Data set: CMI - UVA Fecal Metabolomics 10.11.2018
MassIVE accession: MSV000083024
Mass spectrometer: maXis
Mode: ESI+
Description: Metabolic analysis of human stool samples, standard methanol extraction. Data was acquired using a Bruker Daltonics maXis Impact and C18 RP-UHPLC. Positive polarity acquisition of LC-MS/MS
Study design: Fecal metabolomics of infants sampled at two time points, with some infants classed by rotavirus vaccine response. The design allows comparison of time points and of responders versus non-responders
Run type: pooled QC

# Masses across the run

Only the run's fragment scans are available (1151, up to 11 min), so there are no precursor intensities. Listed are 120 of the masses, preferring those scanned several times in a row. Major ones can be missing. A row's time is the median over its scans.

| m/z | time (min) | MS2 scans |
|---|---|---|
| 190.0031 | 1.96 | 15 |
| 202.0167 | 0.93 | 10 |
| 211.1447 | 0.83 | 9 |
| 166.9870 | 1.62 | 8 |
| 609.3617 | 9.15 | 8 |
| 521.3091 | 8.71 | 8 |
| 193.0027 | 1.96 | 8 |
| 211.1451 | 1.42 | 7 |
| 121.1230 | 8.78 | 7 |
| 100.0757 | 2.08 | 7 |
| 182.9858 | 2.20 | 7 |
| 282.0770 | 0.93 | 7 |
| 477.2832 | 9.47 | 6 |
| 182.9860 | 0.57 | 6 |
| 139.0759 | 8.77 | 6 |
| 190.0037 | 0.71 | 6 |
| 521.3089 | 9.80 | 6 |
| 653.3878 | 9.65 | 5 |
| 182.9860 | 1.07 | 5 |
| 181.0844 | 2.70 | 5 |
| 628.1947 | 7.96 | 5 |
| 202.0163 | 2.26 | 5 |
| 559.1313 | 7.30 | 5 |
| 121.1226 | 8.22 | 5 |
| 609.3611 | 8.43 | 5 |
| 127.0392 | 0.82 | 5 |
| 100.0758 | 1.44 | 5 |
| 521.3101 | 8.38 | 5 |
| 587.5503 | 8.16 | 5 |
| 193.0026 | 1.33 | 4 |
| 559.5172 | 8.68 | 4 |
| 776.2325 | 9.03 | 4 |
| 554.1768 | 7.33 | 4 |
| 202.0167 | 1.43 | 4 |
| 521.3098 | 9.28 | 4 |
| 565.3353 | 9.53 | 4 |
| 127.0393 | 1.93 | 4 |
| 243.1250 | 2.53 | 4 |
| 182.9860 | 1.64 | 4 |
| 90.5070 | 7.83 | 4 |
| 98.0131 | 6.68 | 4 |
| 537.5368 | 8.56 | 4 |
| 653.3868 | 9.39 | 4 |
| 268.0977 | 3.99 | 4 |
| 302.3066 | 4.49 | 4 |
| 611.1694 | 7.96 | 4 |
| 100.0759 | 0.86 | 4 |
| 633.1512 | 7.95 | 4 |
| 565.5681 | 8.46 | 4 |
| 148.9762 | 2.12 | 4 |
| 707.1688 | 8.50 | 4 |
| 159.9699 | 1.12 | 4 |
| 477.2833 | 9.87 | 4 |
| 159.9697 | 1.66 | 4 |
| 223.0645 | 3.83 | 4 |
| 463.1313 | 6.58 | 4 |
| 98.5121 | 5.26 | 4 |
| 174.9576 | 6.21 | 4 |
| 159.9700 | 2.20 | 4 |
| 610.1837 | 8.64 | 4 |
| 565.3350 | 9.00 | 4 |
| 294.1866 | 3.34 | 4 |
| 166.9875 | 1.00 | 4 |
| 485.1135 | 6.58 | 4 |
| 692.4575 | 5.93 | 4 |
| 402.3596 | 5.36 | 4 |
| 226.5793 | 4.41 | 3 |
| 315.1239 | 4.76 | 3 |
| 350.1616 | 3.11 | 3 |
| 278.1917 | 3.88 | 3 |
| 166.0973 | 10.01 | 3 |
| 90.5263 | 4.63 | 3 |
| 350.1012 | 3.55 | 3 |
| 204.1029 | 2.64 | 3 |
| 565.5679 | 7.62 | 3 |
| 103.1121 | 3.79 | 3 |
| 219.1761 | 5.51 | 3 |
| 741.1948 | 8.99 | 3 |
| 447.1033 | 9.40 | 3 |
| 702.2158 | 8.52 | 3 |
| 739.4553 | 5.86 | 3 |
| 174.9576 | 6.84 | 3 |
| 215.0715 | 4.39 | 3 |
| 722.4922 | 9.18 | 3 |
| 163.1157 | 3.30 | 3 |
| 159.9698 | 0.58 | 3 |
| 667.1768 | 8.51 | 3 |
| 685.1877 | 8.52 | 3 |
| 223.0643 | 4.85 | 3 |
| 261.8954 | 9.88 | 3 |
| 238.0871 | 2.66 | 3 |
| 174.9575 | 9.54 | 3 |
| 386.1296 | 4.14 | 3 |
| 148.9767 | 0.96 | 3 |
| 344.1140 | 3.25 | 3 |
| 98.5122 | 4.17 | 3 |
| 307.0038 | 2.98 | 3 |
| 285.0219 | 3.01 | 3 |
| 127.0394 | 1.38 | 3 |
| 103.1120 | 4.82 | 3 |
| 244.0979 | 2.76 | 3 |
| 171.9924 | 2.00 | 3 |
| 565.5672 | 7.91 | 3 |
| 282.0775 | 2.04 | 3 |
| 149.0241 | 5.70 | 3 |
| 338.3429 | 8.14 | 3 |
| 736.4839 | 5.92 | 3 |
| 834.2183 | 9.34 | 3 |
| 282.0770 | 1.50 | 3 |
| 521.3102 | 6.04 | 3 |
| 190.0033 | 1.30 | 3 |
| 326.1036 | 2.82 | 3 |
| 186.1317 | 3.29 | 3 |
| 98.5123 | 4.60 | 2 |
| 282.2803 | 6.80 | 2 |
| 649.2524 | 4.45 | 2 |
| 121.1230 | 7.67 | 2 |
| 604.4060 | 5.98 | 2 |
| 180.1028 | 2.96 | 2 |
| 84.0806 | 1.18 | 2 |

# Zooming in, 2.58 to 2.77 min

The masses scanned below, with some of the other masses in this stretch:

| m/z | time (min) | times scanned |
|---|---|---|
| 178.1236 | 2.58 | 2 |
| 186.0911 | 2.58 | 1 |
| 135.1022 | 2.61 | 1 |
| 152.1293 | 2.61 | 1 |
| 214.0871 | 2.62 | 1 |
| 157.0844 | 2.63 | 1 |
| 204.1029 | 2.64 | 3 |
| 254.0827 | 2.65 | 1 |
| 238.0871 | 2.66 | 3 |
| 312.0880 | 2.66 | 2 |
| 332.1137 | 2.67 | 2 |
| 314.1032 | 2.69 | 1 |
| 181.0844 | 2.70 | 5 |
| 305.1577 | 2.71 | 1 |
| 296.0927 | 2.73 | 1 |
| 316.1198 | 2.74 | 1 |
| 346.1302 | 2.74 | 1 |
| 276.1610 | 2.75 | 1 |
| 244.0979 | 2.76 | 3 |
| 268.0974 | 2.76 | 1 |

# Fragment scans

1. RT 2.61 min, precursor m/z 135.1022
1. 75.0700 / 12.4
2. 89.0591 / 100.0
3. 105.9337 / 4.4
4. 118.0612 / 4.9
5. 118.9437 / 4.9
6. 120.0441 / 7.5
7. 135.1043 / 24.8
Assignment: Likely formula C6H14O3 ([M+H]+, ion C6H15O3+). (p = 0.82).
Annotated peaks: 89.0591: C4H9O2+
Structure candidates for C6H14O3 [M+H]+, most likely first: 39% 2-(2-Ethoxyethoxy)ethanol, CCOCCOCCO; 61% other

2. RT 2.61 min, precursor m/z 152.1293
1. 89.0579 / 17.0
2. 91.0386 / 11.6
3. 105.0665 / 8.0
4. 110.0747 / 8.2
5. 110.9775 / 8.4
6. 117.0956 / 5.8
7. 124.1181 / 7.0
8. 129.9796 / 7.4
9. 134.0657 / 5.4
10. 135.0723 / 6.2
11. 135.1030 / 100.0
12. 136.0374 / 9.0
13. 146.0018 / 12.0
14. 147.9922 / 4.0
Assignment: Elutes with scan 1, and together they fit one molecule, C6H14O3, as [M+H]+ there and [M+NH4]+ here. Going by this scan only: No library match. No confident formula. Mass differences fit NH3 to 135.1030.

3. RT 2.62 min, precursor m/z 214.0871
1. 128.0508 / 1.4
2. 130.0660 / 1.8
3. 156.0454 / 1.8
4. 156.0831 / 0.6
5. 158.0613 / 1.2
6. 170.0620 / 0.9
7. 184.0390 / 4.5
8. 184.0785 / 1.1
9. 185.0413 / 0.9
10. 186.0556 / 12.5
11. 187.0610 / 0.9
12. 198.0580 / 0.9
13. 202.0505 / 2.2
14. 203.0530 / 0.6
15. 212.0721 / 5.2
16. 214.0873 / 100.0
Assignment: Composition C13H12NO2+; not identified further. (p = 1.00).
Annotated peaks: 128.0508: C9H6N+; 130.0660: C9H8N+; 156.0454: C10H6NO+; 158.0613: C10H8NO+; 184.0390: C11H6NO2+; 186.0556: C11H8NO2+; 214.0873: C13H12NO2+ (precursor)

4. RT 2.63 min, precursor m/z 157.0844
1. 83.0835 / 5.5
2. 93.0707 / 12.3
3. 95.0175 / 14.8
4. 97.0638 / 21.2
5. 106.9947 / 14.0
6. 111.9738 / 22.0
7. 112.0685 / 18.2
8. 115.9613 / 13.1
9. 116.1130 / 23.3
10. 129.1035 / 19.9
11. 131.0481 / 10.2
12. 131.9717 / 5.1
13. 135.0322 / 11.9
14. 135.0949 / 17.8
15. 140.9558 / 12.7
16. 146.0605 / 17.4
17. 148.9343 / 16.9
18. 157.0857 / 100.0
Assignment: Comes out with scan 1, and the two masses fit one molecule, C6H14O3, as [M+H]+ there and [M+Na]+ here. From this scan alone: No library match. No confident formula. Mass differences fit C2H4O2 to 97.0638, C2H2O3 to 83.0835.

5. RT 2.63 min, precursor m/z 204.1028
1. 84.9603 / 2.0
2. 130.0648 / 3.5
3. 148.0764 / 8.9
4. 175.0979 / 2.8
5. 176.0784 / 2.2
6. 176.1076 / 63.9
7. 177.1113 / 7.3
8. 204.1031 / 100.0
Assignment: Likely formula C12H13NO2 ([M+H]+, ion C12H14NO2+). A better scan would help confirm this. (p = 0.76).
Annotated peaks: 130.0648: C9H8N+; 148.0764: C9H10NO+; 176.1076: C11H14NO+; 204.1031: C12H14NO2+ (precursor)

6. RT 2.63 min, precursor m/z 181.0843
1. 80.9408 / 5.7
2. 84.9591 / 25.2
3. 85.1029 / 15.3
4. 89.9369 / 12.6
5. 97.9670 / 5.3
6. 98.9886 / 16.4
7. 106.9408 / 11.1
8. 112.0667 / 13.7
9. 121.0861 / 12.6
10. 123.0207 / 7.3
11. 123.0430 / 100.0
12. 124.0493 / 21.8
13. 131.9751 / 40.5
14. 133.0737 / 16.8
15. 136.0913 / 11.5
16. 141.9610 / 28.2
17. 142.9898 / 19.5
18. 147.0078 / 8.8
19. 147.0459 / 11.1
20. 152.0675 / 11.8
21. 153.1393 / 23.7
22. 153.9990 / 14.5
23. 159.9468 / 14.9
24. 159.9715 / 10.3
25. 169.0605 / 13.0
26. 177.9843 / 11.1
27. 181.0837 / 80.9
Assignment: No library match. No confident formula.

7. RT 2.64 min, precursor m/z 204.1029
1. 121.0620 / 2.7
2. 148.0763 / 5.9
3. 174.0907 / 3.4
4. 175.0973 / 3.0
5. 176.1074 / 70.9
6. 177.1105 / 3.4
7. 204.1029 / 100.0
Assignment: Likely formula C12H13NO2 ([M+H]+, ion C12H14NO2+). (p = 0.83).
Annotated peaks: 148.0763: C9H10NO+; 174.0907: C11H12NO+; 176.1074: C11H14NO+; 204.1029: C12H14NO2+ (precursor)
Structure candidates for C12H13NO2 [M+H]+, most likely first: 37% 1-ethyl-5-hydroxy-2-methylindole-3-carbaldehyde, CCn1c(C)c(C=O)c2cc(O)ccc21; 63% other

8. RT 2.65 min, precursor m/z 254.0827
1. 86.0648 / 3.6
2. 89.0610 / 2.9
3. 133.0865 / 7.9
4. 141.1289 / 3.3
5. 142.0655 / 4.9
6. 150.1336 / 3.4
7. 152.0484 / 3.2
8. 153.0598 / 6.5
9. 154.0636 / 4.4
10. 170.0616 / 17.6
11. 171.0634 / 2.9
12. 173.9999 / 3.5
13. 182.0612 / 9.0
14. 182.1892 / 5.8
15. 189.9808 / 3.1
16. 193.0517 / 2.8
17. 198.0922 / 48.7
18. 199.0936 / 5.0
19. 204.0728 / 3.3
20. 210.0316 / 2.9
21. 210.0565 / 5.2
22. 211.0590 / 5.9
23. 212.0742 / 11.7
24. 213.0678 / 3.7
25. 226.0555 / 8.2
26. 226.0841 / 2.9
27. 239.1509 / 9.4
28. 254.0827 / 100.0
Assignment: Ion formula probably C15H12NO3+. (p = 0.56).
Annotated peaks: 142.0655: C10H8N+; 170.0616: C11H8NO+; 182.0612: C12H8NO+; 198.0922: C13H12NO+; 210.0565: C13H8NO2+; 254.0827: C15H12NO3+ (precursor)

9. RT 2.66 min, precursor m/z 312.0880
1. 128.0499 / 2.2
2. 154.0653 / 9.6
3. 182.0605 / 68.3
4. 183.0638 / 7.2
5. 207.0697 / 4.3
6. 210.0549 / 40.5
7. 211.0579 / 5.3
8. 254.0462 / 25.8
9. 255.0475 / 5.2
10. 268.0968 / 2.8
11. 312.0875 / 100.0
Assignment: Ion formula probably C17H14NO5+. A better scan would help confirm this. (p = 0.78).
Annotated peaks: 154.0653: C11H8N+; 182.0605: C12H8NO+; 210.0549: C13H8NO2+; 254.0462: C14H8NO4+; 268.0968: C16H14NO3+; 312.0875: C17H14NO5+ (precursor)

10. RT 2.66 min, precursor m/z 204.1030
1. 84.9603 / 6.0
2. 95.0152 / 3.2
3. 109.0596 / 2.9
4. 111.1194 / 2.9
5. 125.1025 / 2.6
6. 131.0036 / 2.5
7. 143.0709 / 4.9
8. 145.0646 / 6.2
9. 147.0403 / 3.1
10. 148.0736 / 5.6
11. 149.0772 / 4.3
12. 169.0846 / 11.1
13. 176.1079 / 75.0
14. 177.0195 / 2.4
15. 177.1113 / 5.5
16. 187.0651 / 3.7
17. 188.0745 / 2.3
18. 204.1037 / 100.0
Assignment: Likely formula C12H13NO2 ([M+H]+, ion C12H14NO2+). (p = 0.81).
Annotated peaks: 145.0646: C10H9O+; 176.1079: C11H14NO+; 204.1037: C12H14NO2+ (precursor)
Structure candidates for C12H13NO2 [M+H]+, most likely first: 13% 2,5-dimethyl-3,7-dihydro-2H-furo[2,3-f]indol-6-one, CC1Cc2cc3c(cc2O1)CC(=O)N3C; 3% 1-ethyl-5,7-dimethylindole-2,3-dione, CCN1C(=O)C(=O)c2cc(C)cc(C)c21; 84% other

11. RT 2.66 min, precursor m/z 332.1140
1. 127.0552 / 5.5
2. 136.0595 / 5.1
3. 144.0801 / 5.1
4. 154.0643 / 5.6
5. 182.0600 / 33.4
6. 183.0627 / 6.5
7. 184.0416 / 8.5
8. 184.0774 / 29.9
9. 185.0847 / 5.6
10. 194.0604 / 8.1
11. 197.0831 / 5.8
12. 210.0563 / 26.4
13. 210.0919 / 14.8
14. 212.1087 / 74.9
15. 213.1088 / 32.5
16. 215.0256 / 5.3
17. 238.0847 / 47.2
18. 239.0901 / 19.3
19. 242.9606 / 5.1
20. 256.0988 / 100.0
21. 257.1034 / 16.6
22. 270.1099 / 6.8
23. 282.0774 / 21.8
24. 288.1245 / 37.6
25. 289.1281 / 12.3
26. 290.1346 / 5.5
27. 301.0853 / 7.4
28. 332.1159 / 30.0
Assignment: Likely formula C17H17NO6 ([M+H]+, ion C17H18NO6+). (p = 0.84).
Annotated peaks: 127.0552: C10H7+; 136.0595: C4H10NO4+; 144.0801: C10H10N+; 154.0643: C11H8N+; 182.0600: C12H8NO+; 184.0774: C12H10NO+; 194.0604: C13H8NO+; 210.0563: C13H8NO2+; 210.0919: C14H12NO+; 212.1087: C14H14NO+; 238.0847: C12H14O5+•; 256.0988: C15H14NO3+; 282.0774: C16H12NO4+; 288.1245: C16H18NO4+; 332.1159: C17H18NO6+ (precursor)
Structure candidates for C17H17NO6 [M+H]+, most likely first: 14% COC(=O)c1ccccc1C1C(C(=O)O)=C(C)N=C(C)C1C(=O)O (in silico); 86% other

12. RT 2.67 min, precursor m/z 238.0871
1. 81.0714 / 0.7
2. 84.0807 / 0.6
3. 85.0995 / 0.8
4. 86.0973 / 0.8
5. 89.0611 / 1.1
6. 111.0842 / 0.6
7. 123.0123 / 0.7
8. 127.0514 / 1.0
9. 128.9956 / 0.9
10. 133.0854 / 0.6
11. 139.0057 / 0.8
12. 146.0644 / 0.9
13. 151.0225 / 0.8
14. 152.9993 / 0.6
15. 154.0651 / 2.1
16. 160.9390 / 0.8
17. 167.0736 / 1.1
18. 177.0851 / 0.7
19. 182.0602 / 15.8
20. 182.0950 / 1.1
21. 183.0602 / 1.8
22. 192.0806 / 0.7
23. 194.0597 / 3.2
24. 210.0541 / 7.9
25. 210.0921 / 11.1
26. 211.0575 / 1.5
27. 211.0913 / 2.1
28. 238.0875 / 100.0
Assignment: Composition C15H12NO2+; not identified further. (p = 0.99).
Annotated peaks: 154.0651: C11H8N+; 182.0602: C12H8NO+; 192.0806: C14H10N+; 194.0597: C13H8NO+; 210.0541: C13H8NO2+; 210.0921: C14H12NO+; 238.0875: C15H12NO2+ (precursor)

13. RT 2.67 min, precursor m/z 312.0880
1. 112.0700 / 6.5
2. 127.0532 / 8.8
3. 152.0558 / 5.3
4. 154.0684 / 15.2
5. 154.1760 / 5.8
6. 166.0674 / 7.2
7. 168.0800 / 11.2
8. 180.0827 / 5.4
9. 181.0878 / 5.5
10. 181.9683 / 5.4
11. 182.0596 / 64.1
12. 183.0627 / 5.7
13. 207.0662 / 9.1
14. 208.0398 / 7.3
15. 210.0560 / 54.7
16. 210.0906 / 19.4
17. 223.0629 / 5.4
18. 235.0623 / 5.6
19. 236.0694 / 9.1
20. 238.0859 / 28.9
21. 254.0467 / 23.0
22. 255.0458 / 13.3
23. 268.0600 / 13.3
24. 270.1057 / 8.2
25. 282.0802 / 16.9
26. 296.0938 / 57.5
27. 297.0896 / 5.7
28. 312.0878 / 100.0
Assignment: Ion formula probably C17H14NO5+. A better scan would help confirm this. (p = 0.77).
Annotated peaks: 127.0532: C10H7+; 168.0800: C12H10N+; 182.0596: C12H8NO+; 207.0662: C11H11O4+; 210.0560: C13H8NO2+; 210.0906: C14H12NO+; 236.0694: C15H10NO2+; 238.0859: C15H12NO2+; 254.0467: C14H8NO4+; 268.0600: C15H10NO4+; 312.0878: C17H14NO5+ (precursor)

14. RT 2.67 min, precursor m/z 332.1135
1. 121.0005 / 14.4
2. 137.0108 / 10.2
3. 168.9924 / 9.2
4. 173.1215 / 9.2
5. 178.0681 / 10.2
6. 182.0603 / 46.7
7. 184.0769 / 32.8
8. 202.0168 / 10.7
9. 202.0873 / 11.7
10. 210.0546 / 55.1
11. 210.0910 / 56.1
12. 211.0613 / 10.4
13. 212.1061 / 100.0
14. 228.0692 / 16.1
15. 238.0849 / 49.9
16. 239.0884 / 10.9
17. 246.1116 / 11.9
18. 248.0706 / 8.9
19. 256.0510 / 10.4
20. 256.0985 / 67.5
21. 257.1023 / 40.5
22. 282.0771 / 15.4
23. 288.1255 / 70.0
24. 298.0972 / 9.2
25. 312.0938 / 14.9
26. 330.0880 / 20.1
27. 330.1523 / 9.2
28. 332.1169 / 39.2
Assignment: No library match. Tentative formulas, best first: C17H18NO6+ 0.79. Top candidate: [M+H]+ of C17H17NO6. Under C17H18NO6+: peaks explained: 288.1255 C16H18NO4+, 282.0771 C16H12NO4+, 256.0985 C15H14NO3+, 248.0706 C16H10NO2+, 246.1116 C14H16NO3+, 238.0849 C15H12NO2+, 212.1061 C14H14NO+, 211.0613 C10H11O5+, 210.0910 C14H12NO+, 210.0546 C13H8NO2+, 202.0873 C12H12NO2+, 184.0769 C12H10NO+, 182.0603 C12H8NO+. Mass differences fit C3H2O3 to 246.1116.

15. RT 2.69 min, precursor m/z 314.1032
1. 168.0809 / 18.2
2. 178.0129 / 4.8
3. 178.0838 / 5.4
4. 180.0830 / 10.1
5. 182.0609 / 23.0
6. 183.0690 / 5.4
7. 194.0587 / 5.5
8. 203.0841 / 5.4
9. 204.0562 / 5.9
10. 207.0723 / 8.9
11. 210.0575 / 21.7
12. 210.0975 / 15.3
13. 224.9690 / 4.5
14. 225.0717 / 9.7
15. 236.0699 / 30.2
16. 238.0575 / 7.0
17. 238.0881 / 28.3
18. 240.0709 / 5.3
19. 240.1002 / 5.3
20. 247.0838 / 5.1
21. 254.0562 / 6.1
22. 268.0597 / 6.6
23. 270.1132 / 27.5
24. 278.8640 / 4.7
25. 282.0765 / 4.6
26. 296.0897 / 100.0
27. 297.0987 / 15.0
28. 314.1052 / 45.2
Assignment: Likely formula C17H15NO5 ([M+H]+, ion C17H16NO5+).

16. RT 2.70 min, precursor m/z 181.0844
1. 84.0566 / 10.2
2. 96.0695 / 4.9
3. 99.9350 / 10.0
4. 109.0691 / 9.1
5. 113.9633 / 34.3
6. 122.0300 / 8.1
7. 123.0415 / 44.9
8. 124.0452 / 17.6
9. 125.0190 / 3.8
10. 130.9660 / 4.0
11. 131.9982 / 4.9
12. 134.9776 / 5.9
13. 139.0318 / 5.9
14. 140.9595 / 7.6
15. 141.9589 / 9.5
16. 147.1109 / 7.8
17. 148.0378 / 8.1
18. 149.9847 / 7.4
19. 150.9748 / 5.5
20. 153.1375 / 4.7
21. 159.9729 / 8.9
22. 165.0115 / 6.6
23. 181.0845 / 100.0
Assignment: Ion formula probably C8H14NaO3+. Another ion of the same compound would help confirm this.

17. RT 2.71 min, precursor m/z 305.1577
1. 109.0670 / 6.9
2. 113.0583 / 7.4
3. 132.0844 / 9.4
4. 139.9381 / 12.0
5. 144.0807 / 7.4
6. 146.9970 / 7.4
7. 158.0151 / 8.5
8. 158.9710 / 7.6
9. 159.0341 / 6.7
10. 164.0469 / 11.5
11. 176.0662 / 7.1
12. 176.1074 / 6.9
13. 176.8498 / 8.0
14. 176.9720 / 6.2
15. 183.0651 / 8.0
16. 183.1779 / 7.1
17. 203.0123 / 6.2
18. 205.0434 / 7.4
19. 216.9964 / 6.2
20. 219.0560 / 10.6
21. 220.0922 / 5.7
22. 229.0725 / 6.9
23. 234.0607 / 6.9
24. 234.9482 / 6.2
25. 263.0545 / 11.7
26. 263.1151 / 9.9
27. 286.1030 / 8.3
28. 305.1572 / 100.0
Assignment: Ion formula probably C12H26NaO7+. Another ion of the same compound would help confirm this.

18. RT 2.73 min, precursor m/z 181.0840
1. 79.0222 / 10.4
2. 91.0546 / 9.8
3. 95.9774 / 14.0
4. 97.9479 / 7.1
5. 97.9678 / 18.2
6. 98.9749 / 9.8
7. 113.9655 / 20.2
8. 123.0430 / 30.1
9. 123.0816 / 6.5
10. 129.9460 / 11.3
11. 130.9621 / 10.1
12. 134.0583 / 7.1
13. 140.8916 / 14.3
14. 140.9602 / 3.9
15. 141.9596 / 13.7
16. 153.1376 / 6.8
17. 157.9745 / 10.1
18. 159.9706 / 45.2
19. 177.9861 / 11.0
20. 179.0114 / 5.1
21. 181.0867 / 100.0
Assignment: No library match. No confident formula.

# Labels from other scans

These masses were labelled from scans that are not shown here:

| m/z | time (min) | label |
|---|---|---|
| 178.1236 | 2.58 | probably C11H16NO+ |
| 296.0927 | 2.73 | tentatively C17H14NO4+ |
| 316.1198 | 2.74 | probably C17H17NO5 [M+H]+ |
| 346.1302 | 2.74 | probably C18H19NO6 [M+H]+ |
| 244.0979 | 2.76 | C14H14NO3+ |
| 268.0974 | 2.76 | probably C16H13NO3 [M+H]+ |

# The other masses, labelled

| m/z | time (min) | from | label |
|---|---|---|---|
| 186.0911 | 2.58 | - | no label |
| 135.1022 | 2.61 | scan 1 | probably C6H14O3 [M+H]+ |
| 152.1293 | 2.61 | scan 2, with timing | probably [M+NH4]+ of the molecule that gives 135.1022 (C6H14O3) |
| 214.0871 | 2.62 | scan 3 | C13H12NO2+ |
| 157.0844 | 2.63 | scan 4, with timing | probably [M+Na]+ of the molecule that gives 135.1022 (C6H14O3) |
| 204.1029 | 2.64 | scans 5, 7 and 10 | probably C12H13NO2 [M+H]+ |
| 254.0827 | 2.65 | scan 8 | tentatively C15H12NO3+ |
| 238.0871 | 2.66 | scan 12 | C15H12NO2+ |
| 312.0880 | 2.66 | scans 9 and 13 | tentatively C17H14NO5+ |
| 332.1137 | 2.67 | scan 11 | probably C17H17NO6 [M+H]+ |
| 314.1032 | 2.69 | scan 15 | probably C17H15NO5 [M+H]+ |
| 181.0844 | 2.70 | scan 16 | tentatively C8H14NaO3+ |
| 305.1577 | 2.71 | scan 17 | tentatively C12H26NaO7+ |
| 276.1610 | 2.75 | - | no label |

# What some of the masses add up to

- At 2.61 min, 3 masses probably come from one molecule, C6H14O3: 135.1022 [M+H]+, 157.0844 [M+Na]+ and 152.1293 [M+NH4]+.